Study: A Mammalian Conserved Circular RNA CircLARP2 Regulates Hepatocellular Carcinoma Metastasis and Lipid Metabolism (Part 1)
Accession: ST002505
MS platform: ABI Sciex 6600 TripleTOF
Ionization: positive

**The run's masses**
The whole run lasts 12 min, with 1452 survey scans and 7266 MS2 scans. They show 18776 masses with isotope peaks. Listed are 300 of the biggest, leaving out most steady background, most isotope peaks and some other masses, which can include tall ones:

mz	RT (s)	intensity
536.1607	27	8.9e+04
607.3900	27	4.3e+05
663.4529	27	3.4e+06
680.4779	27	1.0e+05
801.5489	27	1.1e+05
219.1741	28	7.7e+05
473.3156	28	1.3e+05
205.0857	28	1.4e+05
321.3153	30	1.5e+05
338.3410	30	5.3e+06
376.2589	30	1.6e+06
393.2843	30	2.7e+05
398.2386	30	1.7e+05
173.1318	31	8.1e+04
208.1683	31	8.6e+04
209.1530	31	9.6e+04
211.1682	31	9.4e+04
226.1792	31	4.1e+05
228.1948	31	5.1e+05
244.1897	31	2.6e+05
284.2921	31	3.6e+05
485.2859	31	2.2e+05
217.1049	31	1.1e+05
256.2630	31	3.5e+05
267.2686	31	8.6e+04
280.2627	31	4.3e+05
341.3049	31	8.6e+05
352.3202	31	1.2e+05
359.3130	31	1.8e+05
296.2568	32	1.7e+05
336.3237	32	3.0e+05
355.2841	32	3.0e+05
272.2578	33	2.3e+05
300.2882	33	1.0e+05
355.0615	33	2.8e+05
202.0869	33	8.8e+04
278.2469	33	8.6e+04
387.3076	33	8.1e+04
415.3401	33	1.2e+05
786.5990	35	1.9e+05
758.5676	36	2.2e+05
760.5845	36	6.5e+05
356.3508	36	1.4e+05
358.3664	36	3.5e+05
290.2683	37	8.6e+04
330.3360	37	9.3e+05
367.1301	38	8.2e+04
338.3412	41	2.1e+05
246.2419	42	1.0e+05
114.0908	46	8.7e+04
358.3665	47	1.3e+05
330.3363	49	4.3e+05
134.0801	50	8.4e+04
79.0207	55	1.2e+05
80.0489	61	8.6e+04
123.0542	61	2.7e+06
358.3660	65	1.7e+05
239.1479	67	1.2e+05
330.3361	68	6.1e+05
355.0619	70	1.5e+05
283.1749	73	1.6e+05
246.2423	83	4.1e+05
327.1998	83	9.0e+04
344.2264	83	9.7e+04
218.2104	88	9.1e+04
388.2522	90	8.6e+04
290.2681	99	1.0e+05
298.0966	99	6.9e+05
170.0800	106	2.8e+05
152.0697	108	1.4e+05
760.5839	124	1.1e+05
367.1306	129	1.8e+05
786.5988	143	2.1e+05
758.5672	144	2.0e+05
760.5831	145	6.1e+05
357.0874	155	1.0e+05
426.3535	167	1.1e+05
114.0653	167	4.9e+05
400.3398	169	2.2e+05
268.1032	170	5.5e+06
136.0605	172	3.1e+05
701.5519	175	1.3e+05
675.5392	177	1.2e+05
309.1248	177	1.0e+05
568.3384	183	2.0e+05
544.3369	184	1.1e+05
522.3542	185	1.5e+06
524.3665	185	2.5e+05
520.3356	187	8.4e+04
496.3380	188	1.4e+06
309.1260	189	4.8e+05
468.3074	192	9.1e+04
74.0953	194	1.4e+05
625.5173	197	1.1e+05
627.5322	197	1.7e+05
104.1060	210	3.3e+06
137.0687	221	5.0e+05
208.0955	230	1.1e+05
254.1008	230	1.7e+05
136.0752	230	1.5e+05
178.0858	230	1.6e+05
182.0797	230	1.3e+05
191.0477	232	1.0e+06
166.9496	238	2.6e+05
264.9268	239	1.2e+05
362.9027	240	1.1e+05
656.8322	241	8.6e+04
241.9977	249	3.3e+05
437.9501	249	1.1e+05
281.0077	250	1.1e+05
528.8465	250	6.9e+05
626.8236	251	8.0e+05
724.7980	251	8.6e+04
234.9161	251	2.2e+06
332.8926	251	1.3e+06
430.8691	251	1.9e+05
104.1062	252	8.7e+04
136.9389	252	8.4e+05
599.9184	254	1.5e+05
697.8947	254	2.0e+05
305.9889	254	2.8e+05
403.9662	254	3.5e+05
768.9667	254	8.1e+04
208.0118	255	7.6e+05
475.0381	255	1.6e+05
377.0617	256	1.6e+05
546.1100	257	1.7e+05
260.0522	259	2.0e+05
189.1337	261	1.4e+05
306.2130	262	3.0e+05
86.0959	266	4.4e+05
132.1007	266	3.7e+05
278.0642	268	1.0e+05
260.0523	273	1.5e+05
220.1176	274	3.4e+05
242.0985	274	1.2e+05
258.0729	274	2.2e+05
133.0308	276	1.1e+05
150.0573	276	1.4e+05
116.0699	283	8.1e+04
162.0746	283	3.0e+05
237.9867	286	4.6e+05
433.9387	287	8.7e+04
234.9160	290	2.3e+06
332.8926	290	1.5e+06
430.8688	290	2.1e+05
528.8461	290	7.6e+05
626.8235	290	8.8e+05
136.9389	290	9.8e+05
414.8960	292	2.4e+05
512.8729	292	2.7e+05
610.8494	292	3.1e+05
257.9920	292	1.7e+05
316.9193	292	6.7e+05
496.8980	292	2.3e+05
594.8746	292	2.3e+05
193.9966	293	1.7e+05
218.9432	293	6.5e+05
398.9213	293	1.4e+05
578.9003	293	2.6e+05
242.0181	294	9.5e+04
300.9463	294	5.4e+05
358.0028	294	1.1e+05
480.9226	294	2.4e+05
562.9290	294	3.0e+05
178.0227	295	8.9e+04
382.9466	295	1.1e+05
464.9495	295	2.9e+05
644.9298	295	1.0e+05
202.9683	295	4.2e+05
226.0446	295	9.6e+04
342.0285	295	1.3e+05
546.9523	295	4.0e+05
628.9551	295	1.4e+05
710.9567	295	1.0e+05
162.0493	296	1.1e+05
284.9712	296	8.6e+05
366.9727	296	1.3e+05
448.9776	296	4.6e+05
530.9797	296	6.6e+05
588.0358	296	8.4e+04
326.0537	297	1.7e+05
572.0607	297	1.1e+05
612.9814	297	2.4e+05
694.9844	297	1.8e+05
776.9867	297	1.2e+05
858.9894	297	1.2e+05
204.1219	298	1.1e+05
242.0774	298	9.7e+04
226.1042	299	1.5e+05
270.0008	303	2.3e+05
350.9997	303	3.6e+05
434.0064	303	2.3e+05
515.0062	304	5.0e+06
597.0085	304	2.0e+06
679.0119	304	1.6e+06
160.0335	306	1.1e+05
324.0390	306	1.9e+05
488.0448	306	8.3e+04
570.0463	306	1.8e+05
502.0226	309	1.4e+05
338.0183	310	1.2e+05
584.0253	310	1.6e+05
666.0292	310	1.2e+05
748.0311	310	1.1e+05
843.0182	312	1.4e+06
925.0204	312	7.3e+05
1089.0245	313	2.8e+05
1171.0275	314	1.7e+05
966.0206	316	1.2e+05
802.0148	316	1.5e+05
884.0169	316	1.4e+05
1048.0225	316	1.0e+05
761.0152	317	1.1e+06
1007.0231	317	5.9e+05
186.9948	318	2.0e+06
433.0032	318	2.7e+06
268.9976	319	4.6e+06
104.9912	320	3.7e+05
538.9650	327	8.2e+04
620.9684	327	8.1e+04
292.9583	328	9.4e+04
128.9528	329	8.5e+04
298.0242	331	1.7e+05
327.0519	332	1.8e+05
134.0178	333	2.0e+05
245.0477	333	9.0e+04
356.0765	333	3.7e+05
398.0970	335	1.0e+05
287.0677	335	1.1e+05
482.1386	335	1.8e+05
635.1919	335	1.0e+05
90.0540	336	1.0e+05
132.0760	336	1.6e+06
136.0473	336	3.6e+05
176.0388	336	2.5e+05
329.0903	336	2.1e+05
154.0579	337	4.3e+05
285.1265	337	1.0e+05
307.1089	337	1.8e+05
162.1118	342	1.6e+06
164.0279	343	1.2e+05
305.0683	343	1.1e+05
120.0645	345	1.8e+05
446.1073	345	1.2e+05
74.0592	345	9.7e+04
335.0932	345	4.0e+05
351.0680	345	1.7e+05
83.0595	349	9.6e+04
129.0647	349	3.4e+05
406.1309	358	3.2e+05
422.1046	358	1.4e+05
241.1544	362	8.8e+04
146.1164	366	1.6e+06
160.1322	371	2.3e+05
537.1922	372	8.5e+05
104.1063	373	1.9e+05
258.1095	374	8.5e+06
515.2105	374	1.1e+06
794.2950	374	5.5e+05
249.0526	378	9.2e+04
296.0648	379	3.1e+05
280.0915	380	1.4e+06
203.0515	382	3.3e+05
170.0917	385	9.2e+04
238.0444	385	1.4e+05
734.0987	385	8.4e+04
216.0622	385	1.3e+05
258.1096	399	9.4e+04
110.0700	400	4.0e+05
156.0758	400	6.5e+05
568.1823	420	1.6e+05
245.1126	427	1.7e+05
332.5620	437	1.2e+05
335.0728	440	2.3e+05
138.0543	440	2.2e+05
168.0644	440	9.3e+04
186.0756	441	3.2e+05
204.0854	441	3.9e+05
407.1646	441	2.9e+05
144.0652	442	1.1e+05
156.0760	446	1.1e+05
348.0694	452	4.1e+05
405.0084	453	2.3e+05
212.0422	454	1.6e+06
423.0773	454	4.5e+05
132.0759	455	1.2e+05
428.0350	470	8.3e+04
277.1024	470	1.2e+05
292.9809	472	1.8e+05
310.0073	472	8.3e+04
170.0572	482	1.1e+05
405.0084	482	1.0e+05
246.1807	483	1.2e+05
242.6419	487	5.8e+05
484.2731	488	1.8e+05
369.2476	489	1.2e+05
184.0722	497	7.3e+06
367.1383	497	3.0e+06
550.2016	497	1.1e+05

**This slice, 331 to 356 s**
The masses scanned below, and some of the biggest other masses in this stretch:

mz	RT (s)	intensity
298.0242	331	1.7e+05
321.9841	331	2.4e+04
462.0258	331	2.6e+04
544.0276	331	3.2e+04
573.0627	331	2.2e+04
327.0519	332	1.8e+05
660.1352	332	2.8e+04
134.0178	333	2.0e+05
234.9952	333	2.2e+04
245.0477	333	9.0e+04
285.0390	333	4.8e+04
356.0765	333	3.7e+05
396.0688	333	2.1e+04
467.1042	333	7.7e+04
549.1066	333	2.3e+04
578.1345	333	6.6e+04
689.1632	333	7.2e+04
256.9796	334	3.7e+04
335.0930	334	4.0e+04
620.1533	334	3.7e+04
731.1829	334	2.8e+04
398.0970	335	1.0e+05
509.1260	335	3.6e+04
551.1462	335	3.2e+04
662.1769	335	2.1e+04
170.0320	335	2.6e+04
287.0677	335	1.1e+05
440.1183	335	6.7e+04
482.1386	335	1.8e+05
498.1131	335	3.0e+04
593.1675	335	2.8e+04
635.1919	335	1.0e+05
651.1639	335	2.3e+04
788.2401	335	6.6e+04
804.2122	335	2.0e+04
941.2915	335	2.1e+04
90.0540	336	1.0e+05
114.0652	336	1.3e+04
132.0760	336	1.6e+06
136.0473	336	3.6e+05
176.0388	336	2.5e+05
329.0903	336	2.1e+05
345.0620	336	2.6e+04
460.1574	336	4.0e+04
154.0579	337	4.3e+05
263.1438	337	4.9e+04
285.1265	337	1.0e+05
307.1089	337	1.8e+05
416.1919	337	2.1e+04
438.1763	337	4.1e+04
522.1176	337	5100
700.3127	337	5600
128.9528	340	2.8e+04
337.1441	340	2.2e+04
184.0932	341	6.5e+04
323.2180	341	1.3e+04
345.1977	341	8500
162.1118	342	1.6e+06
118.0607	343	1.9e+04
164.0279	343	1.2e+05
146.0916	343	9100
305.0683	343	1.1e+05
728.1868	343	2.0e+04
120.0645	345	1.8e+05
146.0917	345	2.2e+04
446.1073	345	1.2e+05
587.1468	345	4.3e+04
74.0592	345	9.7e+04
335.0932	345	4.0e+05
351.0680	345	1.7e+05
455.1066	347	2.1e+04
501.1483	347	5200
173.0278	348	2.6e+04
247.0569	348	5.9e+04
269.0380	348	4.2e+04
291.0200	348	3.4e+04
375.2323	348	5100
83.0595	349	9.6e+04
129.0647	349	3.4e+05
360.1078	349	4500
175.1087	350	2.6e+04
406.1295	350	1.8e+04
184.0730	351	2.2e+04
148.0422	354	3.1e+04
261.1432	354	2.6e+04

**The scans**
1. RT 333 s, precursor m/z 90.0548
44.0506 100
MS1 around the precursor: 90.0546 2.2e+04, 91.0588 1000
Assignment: Composition C3H8NO2+; not identified further. Possibly formed in the source. (p = 1.00).
Fragment ions:
44.0506 = C2H6N+

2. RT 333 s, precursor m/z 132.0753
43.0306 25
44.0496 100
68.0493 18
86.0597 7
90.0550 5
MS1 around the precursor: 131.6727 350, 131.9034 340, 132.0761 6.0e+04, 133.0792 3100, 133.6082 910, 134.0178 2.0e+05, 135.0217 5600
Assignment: Composition C4H10N3O2+; not identified further. (p = 0.99).
Fragment ions:
90.0550 = C3H8NO2+
44.0496 = C2H6N+

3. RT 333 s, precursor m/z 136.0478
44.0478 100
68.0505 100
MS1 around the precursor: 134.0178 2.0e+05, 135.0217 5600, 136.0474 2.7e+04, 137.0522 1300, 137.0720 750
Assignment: Composition C4H7N3NaO+; not identified further. This ion alone may not settle the call. (p = 0.98).
Fragment ions:
68.0505 = C4H6N+

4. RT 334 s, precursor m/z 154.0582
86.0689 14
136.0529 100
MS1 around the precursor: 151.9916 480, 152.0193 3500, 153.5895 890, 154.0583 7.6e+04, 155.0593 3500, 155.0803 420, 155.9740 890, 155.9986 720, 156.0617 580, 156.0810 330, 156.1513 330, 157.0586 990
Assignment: Comes out with scan 2, and together they fit one molecule, C4H9N3O2, as [M+H]+ there and [M+Na]+ here. The ion is then C4H9N3NaO2+.

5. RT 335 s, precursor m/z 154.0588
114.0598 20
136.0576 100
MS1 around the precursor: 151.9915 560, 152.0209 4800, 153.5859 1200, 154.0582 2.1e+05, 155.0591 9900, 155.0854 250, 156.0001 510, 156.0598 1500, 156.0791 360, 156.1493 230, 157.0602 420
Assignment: Comes out with scan 2, and the two masses fit one molecule, C4H9N3O2, as [M+H]+ there and [M+Na]+ here. So this ion is probably C4H9N3NaO2+.

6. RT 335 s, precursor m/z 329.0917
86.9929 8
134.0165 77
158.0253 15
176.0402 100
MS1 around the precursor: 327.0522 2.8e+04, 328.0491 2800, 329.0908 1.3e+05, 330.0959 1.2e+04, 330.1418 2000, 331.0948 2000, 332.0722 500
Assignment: Candidate ion formulas, none certain: C15H18N2NaO3S+, score 0.11. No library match.

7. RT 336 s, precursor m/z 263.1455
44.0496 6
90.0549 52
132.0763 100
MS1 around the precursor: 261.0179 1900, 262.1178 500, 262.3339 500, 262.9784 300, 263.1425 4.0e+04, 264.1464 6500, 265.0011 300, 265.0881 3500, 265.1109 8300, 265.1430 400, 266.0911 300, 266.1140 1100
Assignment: Elutes with scan 2, and the two masses fit one molecule, C4H9N3O2, as [M+H]+ there and [2M+H]+ here. So this ion is probably C8H19N6O4+.
Fragment ions:
132.0763 = C4H10N3O2+
90.0549 = C3H8NO2+
44.0496 = C2H6N+

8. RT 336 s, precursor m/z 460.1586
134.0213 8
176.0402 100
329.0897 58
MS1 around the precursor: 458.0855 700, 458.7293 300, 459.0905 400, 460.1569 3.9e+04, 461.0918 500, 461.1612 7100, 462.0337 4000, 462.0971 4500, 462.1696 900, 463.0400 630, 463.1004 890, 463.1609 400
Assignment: No formula scored well. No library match.

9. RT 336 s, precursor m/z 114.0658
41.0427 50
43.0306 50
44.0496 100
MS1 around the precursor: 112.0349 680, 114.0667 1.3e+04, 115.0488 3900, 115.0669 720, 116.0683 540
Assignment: Comes out with scan 2, and together they fit one molecule, C4H9N3O2, as [M+H]+ there and [M+H-H2O]+ here. Going by this scan only: Tentatively Creatinine, CN1CC(=O)NC1=N (C4H7N3O, [M+H]+). This scan alone may not settle the call. (p = 0.66).
Fragment ions:
44.0496 = C2H6N+
Possible structures for C4H7N3O [M+H]+ (probability):
Creatinine, CN1CC(=O)NC1=N (0.66)
not listed (0.34)

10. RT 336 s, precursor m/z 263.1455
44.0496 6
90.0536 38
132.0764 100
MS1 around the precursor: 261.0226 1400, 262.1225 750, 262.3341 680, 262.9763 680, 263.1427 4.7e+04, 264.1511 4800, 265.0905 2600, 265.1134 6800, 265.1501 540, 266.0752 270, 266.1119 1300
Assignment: Appears at about the same time as scan 2, and together they fit one molecule, C4H9N3O2, as [M+H]+ there and [2M+H]+ here. So this ion is probably C8H19N6O4+.
Fragment ions:
132.0764 = C4H10N3O2+
44.0496 = C2H6N+

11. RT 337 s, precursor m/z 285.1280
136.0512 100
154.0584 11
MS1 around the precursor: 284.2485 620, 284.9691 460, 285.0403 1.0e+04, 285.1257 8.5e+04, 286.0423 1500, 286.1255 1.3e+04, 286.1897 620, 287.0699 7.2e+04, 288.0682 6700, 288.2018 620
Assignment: Composition C8H18N6NaO4+; not identified further. This ion alone may not settle the call. (p = 0.97).
Fragment ions:
136.0512 = C6H6N3O+

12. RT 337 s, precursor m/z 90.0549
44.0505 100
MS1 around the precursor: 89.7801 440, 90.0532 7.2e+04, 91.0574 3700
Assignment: Composition C3H8NO2+; not identified further. (p = 1.00). Class: Carboxylic acids and derivatives. Possibly formed in the source.
Fragment ions:
44.0505 = C2H6N+

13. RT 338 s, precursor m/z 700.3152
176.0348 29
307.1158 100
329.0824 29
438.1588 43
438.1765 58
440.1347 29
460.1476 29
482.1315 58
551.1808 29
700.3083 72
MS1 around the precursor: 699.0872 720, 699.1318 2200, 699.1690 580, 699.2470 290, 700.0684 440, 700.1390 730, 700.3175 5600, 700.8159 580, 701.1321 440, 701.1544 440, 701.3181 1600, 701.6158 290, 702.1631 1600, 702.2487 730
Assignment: Candidate ion formulas, none certain: C33H50NO15+, score 0.26. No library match.

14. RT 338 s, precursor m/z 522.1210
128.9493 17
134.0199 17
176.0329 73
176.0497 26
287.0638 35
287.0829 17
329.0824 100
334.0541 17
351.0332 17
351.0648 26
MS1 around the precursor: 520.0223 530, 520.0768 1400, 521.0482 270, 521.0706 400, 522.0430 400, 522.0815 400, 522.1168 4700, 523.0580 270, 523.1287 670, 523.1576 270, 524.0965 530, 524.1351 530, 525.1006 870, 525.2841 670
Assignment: No formula scored well. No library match.

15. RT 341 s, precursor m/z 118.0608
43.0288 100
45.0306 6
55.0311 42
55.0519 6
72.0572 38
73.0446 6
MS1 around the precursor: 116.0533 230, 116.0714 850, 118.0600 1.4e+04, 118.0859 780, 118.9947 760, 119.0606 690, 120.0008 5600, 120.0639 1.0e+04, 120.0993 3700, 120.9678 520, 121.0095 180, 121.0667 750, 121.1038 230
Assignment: Ion C3H8N3O2+, likely [M+H]+ of C3H7N3O2; structure open. (p = 0.96)

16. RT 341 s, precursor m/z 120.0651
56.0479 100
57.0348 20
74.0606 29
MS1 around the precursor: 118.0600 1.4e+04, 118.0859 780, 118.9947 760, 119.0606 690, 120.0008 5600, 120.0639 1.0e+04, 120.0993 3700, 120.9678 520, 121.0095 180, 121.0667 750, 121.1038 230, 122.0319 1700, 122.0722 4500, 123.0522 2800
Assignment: Ion C4H10NO3+, likely [M+H]+ of C4H9NO3; structure open. (p = 1.00). Class: Carboxylic acids and derivatives.
Fragment ions:
74.0606 = C3H8NO+
57.0348 = C3H5O+
56.0479 = C3H6N+
Possible structures for C4H9NO3 [M+H]+ (probability):
threonine, CC(O)C(N)C(=O)O (0.49)
N-(1,1-dihydroxypropan-2-yl)formamide, CC(NC=O)C(O)O (0.04)
N-(1,2-dihydroxypropyl)formamide, CC(O)C(O)NC=O (0.03)
not listed (0.44)

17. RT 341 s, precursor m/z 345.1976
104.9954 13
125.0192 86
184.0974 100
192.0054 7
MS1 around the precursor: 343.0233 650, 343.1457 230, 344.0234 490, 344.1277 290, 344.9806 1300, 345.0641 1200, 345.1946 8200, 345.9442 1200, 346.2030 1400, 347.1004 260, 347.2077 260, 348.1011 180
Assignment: Composition C14H30N2NaO6+; not identified further. This ion alone may not settle the call. (p = 0.98).
Fragment ions:
184.0974 = C9H14NO3+

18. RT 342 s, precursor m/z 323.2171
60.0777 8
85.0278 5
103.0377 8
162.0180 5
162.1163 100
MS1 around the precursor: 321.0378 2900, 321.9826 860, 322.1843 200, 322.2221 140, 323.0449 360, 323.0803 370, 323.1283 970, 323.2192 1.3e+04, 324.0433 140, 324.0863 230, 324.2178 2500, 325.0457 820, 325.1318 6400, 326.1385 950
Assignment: Composition C14H31N2O6+; not identified further. (p = 1.00).
Fragment ions:
103.0377 = C4H7O3+
85.0278 = C4H5O2+
Possible structures for C7H16NO3 [2M+H]+ (probability):
Carnitine, C[N+](C)(C)CC(O)CC(=O)O (0.22)
not listed (0.78)

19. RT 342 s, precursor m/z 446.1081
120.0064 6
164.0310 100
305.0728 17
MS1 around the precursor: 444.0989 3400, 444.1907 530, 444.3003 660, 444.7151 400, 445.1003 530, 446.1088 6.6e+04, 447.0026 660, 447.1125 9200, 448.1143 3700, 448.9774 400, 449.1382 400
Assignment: Candidate ion formulas, none certain: C21H20NO10+, score 0.24. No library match.

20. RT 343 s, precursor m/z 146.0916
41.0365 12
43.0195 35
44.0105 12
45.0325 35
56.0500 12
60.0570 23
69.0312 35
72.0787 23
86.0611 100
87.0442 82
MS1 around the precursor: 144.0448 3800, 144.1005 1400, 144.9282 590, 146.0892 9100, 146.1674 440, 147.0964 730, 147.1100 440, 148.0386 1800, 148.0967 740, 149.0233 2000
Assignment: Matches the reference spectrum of 4-guanidinobutanoic acid. Formula C5H11N3O2, ion [M+H]+, structure C(CN=C(N)N)CC(=O)O.
Fragment ions:
87.0442 = C4H7O2+
86.0611 = C4H8NO+
56.0500 = C3H6N+
45.0325 = C2H5O+

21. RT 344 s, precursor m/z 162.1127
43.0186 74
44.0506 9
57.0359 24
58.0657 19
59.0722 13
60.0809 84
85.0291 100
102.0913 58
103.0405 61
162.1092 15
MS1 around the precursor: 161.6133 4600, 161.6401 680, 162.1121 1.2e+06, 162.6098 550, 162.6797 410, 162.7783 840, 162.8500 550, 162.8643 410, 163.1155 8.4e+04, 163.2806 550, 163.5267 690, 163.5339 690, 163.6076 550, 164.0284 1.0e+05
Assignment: Composition C7H16NO3+; not identified further. (p = 1.00). Class: Organonitrogen compounds.
Fragment ions:
102.0913 = C5H12NO+
85.0291 = C4H5O2+
60.0809 = C3H10N+
58.0657 = C3H8N+
44.0506 = C2H6N+
43.0186 = C2H3O+

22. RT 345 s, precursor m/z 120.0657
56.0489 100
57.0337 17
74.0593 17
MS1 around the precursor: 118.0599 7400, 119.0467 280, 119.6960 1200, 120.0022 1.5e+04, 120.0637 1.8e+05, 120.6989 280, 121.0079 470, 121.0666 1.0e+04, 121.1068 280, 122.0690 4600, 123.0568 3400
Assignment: Ion C4H10NO3+, likely [M+H]+ of C4H9NO3; structure open. (p = 1.00).
Fragment ions:
74.0593 = C3H8NO+
57.0337 = C3H5O+
56.0489 = C3H6N+
Possible structures for C4H9NO3 [M+H]+ (probability):
threonine, CC(O)C(N)C(=O)O (0.49)
N-(1,1-dihydroxypropan-2-yl)formamide, CC(NC=O)C(O)O (0.04)
N-(1,2-dihydroxypropyl)formamide, CC(O)C(O)NC=O (0.03)
not listed (0.44)

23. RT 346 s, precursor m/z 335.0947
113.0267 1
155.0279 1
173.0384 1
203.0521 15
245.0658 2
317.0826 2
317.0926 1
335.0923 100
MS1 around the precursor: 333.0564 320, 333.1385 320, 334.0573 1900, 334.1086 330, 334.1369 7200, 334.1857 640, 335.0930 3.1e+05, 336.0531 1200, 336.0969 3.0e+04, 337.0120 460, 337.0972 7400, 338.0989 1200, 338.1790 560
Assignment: Ion C11H20NaO10+, likely [M+Na]+ of C11H20O10; structure open. (p = 0.97).
Fragment ions:
335.0923 = C11H20NaO10+ precursor
317.0826 = C11H18NaO9+
245.0658 = C10H13O7+
203.0521 = C6H12NaO6+
Possible structures for C11H20O10 [M+Na]+ (probability):
sambubiose, OCC1OC(O)C(OC2OCC(O)C(O)C2O)C(O)C1O (0.05)
Vicianose, OC1COC(OCC2OC(O)C(O)C(O)C2O)C(O)C1O (0.05)
Arabino-galactose, OCC1OC(O)C(O)C(OC2OCC(O)C(O)C2O)C1O (0.04)
not listed (0.86)

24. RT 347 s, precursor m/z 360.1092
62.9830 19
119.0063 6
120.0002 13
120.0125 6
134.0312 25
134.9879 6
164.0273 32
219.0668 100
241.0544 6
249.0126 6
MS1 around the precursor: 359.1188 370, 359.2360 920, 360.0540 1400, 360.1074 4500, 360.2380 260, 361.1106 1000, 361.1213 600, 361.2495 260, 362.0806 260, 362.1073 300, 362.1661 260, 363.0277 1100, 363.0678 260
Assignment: Ion formula probably C14H19N5NaO3S+. This ion alone may not settle the call. (p = 0.69).
Fragment ions:
241.0544 = C12H9N4S+
164.0273 = C7H6N3S+
134.9879 = C5H4NaOS+
120.0125 = C3H6NO2S+
62.9830 = C2NaO+

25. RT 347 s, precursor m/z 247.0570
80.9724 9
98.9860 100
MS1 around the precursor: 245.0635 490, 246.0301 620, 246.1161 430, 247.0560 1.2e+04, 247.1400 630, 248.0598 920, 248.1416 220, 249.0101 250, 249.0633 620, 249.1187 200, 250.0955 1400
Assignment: Composition C6H16O8P+; not identified further. This scan alone may not settle the call. Much of the strong signal is not assigned to this ion.

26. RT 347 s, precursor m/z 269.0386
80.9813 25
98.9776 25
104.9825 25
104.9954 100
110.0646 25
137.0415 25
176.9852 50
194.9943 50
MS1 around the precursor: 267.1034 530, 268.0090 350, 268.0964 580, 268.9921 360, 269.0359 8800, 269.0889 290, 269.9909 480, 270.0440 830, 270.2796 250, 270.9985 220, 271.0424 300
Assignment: Elutes with scan 25, and the two masses fit one molecule, C6H15O8P, as [M+H]+ there and [M+Na]+ here. The ion is then C6H15NaO8P+.

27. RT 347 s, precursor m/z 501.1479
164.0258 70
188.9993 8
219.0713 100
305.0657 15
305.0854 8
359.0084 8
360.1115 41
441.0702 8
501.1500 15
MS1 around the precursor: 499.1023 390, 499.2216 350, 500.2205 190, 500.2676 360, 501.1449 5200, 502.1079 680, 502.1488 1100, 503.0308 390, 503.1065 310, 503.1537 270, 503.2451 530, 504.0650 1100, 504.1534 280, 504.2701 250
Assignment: Candidate ion formulas, none certain: C22H26N2NaO10+, score 0.19. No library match.

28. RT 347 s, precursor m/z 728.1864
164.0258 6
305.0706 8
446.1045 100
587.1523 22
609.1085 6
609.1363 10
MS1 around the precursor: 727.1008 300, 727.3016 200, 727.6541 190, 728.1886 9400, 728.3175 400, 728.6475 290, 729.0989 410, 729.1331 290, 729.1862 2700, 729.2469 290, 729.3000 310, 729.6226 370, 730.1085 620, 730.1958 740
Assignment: Candidate ion formulas, none certain: C27H38NO22+, score 0.12. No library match.

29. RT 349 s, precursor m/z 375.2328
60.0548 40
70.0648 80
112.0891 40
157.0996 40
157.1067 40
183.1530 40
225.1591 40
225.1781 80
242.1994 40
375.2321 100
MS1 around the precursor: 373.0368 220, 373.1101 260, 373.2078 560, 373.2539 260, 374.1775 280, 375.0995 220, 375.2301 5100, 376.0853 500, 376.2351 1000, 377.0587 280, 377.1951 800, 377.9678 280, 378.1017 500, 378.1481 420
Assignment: Low-mass fragments fit 70.0648 C4H8N+. Possible markers: 70.0648 (proline immonium). No formula scored well. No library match.

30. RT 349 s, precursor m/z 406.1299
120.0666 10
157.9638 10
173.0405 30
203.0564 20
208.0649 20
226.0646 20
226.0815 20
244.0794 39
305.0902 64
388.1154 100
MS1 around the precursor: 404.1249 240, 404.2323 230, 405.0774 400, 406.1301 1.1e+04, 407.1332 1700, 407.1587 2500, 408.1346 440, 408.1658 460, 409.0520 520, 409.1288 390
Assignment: Losses from the precursor: C6H10O5 to 244.0794, C6H12O6 to 226.0646. No formula scored well. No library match.

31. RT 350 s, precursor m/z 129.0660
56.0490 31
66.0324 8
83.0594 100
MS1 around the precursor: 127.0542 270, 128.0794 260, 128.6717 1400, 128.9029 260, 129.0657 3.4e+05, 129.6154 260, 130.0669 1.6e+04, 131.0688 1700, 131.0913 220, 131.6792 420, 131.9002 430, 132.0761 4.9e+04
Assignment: Composition C5H9N2O2+; not identified further. (p = 1.00).
Fragment ions:
83.0594 = C4H7N2+
66.0324 = C4H4N+
56.0490 = C3H6N+

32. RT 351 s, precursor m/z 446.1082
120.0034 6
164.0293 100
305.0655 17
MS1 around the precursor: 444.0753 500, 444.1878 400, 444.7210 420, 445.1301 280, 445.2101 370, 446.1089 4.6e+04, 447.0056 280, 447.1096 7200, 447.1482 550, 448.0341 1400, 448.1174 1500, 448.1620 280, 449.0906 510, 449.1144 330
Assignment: No formula scored well. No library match.

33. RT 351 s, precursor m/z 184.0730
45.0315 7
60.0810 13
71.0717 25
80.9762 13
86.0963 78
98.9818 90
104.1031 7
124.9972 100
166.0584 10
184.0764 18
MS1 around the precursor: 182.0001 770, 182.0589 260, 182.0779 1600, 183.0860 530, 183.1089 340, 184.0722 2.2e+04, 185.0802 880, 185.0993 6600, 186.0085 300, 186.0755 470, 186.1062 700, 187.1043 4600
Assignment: Composition C5H15NO4P+; not identified further. This scan alone may not settle the call. Much of the strong signal is not assigned to this ion.

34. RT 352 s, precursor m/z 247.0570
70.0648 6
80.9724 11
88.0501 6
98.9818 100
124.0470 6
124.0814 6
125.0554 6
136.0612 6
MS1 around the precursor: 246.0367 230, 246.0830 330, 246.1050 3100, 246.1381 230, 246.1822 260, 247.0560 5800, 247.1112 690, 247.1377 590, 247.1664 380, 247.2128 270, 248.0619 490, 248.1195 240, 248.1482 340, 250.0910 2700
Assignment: Composition C6H16O8P+; not identified further. This scan alone may not settle the call. Much of the strong signal is not assigned to this ion.

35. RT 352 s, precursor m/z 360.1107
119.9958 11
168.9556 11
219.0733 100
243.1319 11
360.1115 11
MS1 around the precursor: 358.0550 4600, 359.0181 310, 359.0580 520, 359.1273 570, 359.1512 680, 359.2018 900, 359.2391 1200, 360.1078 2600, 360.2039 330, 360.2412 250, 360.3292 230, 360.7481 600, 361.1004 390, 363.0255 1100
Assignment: Ion formula probably C14H19N5NaO3S+. This ion alone may not settle the call. (p = 0.61).
Fragment ions:
360.1115 = C14H19N5NaO3S+ precursor
219.0733 = C9H12N2NaO3+

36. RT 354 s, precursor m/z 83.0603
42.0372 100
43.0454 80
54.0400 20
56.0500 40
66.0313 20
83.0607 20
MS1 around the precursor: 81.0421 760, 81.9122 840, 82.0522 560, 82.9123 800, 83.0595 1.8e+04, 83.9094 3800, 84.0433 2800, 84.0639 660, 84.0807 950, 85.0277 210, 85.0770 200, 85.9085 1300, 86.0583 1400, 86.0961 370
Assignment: Appears at about the same time as scan 31, whose fragments include this mass, so it may be a piece formed before the scan. Going by this scan only: Composition C4H7N2+; not identified further. Much of the strong signal is not assigned to this ion.

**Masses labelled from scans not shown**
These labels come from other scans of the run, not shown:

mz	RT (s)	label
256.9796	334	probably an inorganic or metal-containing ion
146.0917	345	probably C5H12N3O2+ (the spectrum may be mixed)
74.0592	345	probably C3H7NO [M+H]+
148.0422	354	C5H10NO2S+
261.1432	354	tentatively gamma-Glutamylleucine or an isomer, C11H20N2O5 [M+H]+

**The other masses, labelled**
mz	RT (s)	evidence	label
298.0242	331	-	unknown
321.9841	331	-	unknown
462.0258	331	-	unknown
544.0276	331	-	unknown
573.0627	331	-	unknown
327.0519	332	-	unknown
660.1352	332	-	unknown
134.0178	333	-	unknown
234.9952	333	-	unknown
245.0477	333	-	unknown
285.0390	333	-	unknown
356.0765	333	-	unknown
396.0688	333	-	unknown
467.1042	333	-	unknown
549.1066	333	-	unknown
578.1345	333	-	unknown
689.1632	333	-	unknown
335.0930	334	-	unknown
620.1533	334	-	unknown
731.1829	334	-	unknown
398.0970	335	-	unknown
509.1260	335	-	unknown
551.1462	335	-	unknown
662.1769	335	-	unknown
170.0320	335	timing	probably [M+K]+ of the molecule that gives 132.0760 (C4H9N3O2)
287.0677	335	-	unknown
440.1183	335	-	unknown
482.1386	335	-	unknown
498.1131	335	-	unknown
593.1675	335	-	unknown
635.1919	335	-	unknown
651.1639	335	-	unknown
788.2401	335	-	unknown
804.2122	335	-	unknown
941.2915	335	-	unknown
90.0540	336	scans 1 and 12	C3H8NO2+
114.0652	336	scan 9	tentatively Creatinine, C4H7N3O [M+H]+
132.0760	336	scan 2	C4H10N3O2+, which with 154.0579, 170.0320, 176.0388 and 263.1438 fits [M+H]+ of C4H9N3O2
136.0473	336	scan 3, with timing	probably [M+Na]+ of the molecule that gives 114.0652 (tentatively Creatinine)
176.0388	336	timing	probably [M+2Na-H]+ of the molecule that gives 132.0760 (C4H9N3O2)
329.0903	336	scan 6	unknown
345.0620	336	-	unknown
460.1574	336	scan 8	unknown
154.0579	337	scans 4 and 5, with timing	probably [M+Na]+ of the molecule that gives 132.0760 (C4H9N3O2)
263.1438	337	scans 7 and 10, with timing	probably [2M+H]+ of the molecule that gives 132.0760 (C4H9N3O2)
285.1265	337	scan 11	probably C8H18N6NaO4+, which with 307.1089 fits [M+Na]+ of C8H18N6O4
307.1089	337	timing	probably [M+2Na-H]+ of the molecule that gives 285.1265 (C8H18N6O4)
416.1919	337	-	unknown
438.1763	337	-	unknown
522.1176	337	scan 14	unknown
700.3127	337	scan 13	unknown
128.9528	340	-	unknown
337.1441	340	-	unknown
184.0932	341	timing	probably [M+Na]+ of the molecule that gives 162.1118 (C7H15NO3)
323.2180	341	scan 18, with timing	probably [2M+H]+ of the molecule that gives 162.1118 (C7H15NO3)
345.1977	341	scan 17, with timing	probably [2M+Na]+ of the molecule that gives 162.1118 (C7H15NO3)
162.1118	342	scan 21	C7H16NO3+, which with 184.0932, 323.2180 and 345.1977 fits [M+H]+ of C7H15NO3
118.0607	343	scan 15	probably C3H7N3O2 [M+H]+
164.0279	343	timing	probably [M+2Na-H]+ of the molecule that gives 120.0645 (C4H9NO3)
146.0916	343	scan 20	putatively 4-guanidinobutanoic acid, C5H11N3O2 [M+H]+
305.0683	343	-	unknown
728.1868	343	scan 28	unknown
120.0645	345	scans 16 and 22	probably C4H9NO3 [M+H]+
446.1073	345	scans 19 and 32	unknown
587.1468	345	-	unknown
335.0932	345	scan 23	probably C11H20O10 [M+Na]+
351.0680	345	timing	probably [M+K]+ of the molecule that gives 335.0932 (C11H20O10)
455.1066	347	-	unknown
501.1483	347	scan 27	unknown
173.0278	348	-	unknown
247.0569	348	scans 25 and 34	probably C6H16O8P+ (the spectrum may be mixed), which with 269.0380 and 291.0200 fits [M+H]+ of C6H15O8P
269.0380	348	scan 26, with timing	probably [M+Na]+ of the molecule that gives 247.0569 (C6H15O8P)
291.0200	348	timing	probably [M+2Na-H]+ of the molecule that gives 247.0569 (C6H15O8P)
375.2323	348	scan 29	unknown
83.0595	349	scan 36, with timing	C4H7N2+, probably an in-source fragment of the molecule that gives 129.0647 (C5H9N2O2+)
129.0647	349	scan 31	C5H9N2O2+
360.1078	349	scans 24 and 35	tentatively C14H19N5NaO3S+
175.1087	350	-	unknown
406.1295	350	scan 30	unknown
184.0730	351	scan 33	probably C5H15NO4P+ (the spectrum may be mixed)

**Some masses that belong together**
- At 336 s, 2 masses probably come from one molecule, tentatively Creatinine (C4H7N3O): 114.0652 [M+H]+ and 136.0473 [M+Na]+.
- At 336 s, 5 masses probably come from one molecule, C4H9N3O2: 132.0760 [M+H]+, 154.0579 [M+Na]+, 170.0320 [M+K]+, 176.0388 [M+2Na-H]+ and 263.1438 [2M+H]+.
- At 337 s, 2 masses probably come from one molecule, C8H18N6O4: 285.1265 [M+Na]+ and 307.1089 [M+2Na-H]+.
- At 342 s, 4 masses probably come from one molecule, C7H15NO3: 162.1118 [M+H]+, 184.0932 [M+Na]+, 323.2180 [2M+H]+ and 345.1977 [2M+Na]+.
- At 345 s, 2 masses probably come from one molecule, C4H9NO3: 120.0645 [M+H]+ and 164.0279 [M+2Na-H]+.
- At 345 s, 2 masses probably come from one molecule, C11H20O10: 335.0932 [M+Na]+ and 351.0680 [M+K]+.
- At 348 s, 3 masses probably come from one molecule, C6H15O8P: 247.0569 [M+H]+, 269.0380 [M+Na]+ and 291.0200 [M+2Na-H]+.